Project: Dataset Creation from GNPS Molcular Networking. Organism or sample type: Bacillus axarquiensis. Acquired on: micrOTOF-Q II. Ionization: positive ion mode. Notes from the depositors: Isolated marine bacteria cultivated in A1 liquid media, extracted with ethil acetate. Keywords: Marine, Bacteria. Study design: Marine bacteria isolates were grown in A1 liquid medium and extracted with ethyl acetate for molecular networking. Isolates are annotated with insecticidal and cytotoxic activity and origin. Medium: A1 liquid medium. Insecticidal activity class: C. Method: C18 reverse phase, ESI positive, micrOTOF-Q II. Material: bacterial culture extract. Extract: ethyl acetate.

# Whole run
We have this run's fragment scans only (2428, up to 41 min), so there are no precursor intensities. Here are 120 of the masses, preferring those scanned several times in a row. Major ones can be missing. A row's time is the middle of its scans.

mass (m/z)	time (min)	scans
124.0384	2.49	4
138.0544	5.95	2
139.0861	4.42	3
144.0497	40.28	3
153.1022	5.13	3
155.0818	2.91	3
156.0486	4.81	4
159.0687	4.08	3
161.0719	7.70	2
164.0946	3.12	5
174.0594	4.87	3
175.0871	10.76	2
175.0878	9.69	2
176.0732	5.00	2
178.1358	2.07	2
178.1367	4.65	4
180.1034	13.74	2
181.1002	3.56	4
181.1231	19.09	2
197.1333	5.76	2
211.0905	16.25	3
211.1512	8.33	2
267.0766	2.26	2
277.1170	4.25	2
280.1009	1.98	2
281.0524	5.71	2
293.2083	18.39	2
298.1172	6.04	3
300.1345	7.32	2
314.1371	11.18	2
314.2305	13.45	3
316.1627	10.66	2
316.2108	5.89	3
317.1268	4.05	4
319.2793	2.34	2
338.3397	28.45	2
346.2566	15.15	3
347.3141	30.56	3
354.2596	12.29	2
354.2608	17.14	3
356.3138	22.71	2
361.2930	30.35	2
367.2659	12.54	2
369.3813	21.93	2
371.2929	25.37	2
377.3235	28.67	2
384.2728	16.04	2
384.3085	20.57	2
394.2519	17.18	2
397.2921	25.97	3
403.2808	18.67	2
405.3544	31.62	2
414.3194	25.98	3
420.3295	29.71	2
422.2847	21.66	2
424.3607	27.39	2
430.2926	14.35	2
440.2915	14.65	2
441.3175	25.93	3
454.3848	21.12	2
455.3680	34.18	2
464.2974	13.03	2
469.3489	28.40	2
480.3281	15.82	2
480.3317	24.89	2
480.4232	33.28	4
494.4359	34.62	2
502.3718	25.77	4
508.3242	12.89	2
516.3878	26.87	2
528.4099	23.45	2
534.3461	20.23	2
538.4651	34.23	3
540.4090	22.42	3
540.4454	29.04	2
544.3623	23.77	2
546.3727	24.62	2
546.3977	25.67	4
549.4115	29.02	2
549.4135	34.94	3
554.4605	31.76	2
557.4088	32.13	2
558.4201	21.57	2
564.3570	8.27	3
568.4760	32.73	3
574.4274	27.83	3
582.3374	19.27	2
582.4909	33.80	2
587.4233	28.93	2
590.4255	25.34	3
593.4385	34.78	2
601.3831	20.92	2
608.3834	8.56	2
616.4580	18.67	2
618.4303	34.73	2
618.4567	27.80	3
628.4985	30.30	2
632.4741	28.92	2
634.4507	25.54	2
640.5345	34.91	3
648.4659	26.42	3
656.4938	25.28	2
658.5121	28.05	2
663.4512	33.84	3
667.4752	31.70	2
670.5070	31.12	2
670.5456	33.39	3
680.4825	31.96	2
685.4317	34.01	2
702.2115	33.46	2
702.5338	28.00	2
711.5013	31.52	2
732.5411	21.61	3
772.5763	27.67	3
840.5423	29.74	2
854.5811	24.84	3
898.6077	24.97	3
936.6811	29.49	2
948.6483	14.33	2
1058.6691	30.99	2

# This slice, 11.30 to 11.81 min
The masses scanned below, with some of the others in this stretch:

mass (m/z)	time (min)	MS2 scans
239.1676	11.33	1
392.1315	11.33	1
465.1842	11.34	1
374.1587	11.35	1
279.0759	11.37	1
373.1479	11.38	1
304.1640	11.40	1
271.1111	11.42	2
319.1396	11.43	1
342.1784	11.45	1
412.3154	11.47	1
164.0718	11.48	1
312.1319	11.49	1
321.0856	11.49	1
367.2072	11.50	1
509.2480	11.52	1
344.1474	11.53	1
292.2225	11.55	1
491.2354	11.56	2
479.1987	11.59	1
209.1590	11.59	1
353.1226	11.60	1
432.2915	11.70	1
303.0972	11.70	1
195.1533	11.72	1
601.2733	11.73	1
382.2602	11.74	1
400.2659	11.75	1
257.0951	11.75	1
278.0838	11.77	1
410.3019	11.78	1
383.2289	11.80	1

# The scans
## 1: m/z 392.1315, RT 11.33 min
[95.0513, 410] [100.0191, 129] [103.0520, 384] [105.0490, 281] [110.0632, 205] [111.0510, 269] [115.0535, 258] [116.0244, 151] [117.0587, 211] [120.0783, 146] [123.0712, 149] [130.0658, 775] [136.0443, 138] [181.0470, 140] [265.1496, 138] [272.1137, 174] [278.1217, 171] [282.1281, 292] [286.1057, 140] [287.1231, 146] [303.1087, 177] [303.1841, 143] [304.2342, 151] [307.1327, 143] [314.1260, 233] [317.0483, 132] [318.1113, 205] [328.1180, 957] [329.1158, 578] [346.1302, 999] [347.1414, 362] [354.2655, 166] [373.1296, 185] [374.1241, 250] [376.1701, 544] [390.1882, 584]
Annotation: Ion formula probably C19H22NO8+.
Structure candidates for C19H21NO8 [M+H]+, most likely first: 0.29 EiM07-16884, CCCc1cc(=O)oc2cc(OCC(=O)NC(CCC(=O)O)C(=O)O)ccc12; 0.71 not listed
Peak formulas, by exact mass: m/z 103.0520 C8H7+; m/z 115.0535 C9H7+; m/z 130.0658 C9H8N+; m/z 181.0470 C9H9O4+; m/z 272.1137 C12H18NO6+; m/z 286.1057 C16H16NO4+; m/z 287.1231 C17H19O4+; m/z 328.1180 C18H18NO5+ (CH2O2 + H2O lost); m/z 346.1302 C18H20NO6+ (CH2O2 lost); m/z 374.1241 C19H20NO7+ (H2O lost)

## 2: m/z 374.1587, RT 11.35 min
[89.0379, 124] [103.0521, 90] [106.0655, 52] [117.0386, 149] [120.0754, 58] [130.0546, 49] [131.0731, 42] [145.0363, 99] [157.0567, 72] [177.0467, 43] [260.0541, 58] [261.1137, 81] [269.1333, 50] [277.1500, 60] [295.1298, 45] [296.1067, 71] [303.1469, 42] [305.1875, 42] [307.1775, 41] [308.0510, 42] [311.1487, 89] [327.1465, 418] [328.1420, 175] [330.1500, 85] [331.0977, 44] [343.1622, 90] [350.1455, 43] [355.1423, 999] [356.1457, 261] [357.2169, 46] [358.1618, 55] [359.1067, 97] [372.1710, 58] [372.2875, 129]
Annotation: Likely formula C20H23NO6 ([M+H]+, ion C20H24NO6+). This scan alone may not settle the call.
Structure candidates for C20H23NO6 [M+H]+, most likely first: 0.17 COc1cc(C=CC(=O)NCCc2cc(OC)c(O)c(OC)c2)ccc1O; 0.04 COc1cc(C=CC(=O)NCC(OCCO)c2ccc(O)cc2)ccc1O (in silico); 0.03 COc1cc(C=CC(=O)NC(CO)Cc2ccc(O)c(OC)c2)ccc1O; 0.76 not listed
Peak formulas, by exact mass: m/z 89.0379 C7H5+; m/z 103.0521 C8H7+; m/z 106.0655 C7H8N+; m/z 260.0541 C13H10NO5+; m/z 295.1298 C19H19O3+ (CH5NO3 lost)

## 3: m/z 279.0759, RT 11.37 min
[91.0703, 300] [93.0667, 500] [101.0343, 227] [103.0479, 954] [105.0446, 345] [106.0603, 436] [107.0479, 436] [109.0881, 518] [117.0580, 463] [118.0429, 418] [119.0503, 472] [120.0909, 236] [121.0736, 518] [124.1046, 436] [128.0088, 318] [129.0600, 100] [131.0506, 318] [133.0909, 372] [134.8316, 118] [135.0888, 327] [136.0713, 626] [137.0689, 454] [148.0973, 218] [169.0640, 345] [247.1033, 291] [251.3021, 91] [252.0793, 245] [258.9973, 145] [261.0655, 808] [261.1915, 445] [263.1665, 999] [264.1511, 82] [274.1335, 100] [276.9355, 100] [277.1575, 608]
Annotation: Neutral losses: H2O to 261.0655. Small ions: 103.0479 C3H7N2O2+.

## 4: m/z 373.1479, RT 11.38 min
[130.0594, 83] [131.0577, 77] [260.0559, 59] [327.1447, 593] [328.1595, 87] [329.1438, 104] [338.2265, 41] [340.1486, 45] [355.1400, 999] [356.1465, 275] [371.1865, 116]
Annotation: Tentative formulas, best first: C18H21N4O5+ 0.29. Neutral losses: H2O to 355.1400, CH2O2 to 327.1447.

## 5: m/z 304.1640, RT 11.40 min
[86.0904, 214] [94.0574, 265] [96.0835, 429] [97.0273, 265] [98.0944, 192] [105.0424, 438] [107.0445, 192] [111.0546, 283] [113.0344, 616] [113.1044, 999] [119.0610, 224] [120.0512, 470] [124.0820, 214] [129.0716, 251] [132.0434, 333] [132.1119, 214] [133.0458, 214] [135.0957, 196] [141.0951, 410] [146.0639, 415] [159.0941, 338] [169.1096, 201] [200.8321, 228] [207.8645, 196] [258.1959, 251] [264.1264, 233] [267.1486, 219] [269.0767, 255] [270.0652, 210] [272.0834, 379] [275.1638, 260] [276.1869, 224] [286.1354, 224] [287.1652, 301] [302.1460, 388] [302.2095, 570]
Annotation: Small ions: 132.1119 C5H14N3O+, 98.0944 C6H12N+.

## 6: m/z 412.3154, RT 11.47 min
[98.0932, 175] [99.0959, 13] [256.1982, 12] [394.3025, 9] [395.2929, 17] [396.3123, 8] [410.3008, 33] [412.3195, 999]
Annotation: Composition C27H42NO2+; not identified further. This scan alone may not settle the call.

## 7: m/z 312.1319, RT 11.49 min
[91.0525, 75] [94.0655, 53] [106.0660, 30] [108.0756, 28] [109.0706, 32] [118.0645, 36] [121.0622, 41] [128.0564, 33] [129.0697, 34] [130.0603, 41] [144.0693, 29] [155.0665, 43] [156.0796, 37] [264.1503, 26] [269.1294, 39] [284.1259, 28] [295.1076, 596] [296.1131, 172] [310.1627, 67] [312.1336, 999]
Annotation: Ion formula probably C17H18N3O3+.
Peak formulas, by exact mass: m/z 91.0525 C7H7+; m/z 94.0655 C6H8N+; m/z 106.0660 C7H8N+; m/z 118.0645 C8H8N+; m/z 129.0697 C10H9+; m/z 130.0603 C4H8N3O2+; m/z 156.0796 C11H10N+; m/z 269.1294 C16H17N2O2+ (HNCO lost); m/z 295.1076 C17H15N2O3+ (NH3 lost); m/z 312.1336 C17H18N3O3+ (precursor)

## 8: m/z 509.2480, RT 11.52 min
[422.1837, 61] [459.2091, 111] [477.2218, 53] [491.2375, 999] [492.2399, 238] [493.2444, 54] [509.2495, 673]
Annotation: Neutral losses: H2O to 491.2375.

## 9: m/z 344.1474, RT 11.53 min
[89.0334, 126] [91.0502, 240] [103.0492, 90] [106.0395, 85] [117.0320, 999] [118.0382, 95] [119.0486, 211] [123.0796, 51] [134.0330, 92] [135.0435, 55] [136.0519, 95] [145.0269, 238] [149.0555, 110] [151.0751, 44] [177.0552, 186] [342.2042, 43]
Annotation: Composition C19H22NO5+; not identified further. Class: Cinnamic acids and derivatives.
Peak formulas, by exact mass: m/z 117.0320 C8H5O+; m/z 119.0486 C8H7O+; m/z 123.0796 C8H11O+; m/z 135.0435 C8H7O2+; m/z 145.0269 C9H5O2+; m/z 151.0751 C9H11O2+; m/z 177.0552 C10H9O3+

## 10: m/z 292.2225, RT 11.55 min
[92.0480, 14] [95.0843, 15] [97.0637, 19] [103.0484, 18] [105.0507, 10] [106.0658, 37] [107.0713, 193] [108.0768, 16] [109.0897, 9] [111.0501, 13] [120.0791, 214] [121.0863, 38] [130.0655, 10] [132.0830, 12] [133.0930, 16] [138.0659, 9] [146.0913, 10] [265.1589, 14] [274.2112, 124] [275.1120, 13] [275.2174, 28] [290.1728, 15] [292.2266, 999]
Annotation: Neutral losses: H2O to 274.2112. Small ions: 103.0484 C3H7N2O2+.

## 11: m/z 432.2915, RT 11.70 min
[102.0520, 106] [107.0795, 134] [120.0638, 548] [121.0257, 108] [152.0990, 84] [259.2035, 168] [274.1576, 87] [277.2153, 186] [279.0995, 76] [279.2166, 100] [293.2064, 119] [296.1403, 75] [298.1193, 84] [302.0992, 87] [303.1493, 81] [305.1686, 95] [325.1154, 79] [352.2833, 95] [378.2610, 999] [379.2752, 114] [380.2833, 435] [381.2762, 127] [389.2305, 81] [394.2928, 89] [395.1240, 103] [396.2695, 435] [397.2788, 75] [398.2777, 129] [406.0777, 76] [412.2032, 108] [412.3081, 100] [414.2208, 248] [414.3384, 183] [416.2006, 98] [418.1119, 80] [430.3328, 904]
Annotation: Neutral losses: 2 H2O to 396.2695, 3 H2O to 378.2610. Small ions: 120.0638 C4H10NO3+, 107.0795 C3H11N2O2+.

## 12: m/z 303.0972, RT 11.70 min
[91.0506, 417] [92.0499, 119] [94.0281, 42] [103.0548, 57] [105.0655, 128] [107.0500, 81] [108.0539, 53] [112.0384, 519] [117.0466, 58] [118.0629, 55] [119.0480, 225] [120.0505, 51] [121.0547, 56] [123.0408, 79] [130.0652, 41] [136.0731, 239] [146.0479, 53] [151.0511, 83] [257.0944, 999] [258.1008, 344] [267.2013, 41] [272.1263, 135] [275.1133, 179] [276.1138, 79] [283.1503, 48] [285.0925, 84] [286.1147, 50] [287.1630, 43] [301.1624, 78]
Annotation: Tentative formulas, best first: C12H19N2O5S+ 0.10. Neutral losses: CH2O2 to 257.0944.

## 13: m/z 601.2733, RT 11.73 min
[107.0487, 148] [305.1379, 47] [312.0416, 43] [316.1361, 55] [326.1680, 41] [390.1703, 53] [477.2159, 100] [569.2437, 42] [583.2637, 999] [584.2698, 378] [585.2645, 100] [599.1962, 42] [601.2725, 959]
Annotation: Tentative formulas, best first: C31H41N2O10+ 0.33. Neutral losses: H2O to 583.2637.

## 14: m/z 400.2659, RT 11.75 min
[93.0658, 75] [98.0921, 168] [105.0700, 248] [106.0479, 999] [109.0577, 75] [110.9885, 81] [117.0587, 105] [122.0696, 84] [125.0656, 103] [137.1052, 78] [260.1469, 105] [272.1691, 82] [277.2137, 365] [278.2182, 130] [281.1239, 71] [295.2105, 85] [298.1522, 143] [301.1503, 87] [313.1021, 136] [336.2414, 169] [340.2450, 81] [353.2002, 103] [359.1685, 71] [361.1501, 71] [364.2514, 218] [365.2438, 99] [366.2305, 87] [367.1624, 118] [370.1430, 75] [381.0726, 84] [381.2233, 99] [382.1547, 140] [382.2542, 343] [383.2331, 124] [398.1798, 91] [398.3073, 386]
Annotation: Ion formula probably C21H38NO6+.
Peak formulas, by exact mass: m/z 105.0700 C8H9+; m/z 106.0479 C3H8NO3+; m/z 260.1469 C12H22NO5+; m/z 277.2137 C18H29O2+; m/z 295.2105 C14H31O6+; m/z 340.2450 C19H34NO4+ (C2H4O2 lost); m/z 382.2542 C21H36NO5+ (H2O lost)

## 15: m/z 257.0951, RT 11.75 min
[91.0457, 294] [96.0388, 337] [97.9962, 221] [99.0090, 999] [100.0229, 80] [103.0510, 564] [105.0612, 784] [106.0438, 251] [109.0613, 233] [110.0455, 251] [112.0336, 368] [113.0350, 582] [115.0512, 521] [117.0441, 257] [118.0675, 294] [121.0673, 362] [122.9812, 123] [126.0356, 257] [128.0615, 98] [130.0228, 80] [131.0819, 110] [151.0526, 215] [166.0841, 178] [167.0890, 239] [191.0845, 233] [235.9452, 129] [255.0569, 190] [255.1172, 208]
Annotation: Tentative formulas, best first: C11H17N2O3S+ 0.16. Small ions: 99.0090 C4H3O3+.

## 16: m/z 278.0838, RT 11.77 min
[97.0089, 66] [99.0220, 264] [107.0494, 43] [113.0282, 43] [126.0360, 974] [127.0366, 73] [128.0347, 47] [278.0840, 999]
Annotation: Tentative formulas, best first: C14H16NO3S+ 0.58. Top candidate: [M+H]+ of C14H15NO3S. Assuming C14H16NO3S+: assigned ions: 128.0347 C5H6NO3+, 126.0360 C6H8NS+, 107.0494 C7H7O+, 97.0089 C5H5S+.

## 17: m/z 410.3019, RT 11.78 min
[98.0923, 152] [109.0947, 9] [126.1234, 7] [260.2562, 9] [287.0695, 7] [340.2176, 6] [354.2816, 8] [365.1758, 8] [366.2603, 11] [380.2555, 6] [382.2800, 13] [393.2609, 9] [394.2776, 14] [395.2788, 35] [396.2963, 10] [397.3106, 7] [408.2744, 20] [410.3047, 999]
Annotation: Likely formula C27H39NO2 ([M+H]+, ion C27H40NO2+).

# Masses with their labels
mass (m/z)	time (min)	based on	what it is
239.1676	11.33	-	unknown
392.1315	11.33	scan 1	tentatively C19H22NO8+
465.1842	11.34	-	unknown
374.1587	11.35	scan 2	probably C20H23NO6 [M+H]+
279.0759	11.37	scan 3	unknown
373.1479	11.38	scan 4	unknown
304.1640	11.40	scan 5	unknown
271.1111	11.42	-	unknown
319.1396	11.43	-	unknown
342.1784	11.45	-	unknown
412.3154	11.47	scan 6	probably C27H42NO2+
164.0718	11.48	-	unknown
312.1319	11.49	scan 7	tentatively C17H18N3O3+
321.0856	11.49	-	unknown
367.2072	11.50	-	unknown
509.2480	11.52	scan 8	unknown
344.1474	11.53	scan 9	C19H22NO5+
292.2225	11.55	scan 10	unknown
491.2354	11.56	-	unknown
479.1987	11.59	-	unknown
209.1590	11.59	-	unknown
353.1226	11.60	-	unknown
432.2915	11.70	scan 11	unknown
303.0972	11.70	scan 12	unknown
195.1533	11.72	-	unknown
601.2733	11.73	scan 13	unknown
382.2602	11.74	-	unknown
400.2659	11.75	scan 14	tentatively C21H38NO6+
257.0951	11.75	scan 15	unknown
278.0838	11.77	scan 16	unknown
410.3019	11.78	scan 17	probably C27H39NO2 [M+H]+
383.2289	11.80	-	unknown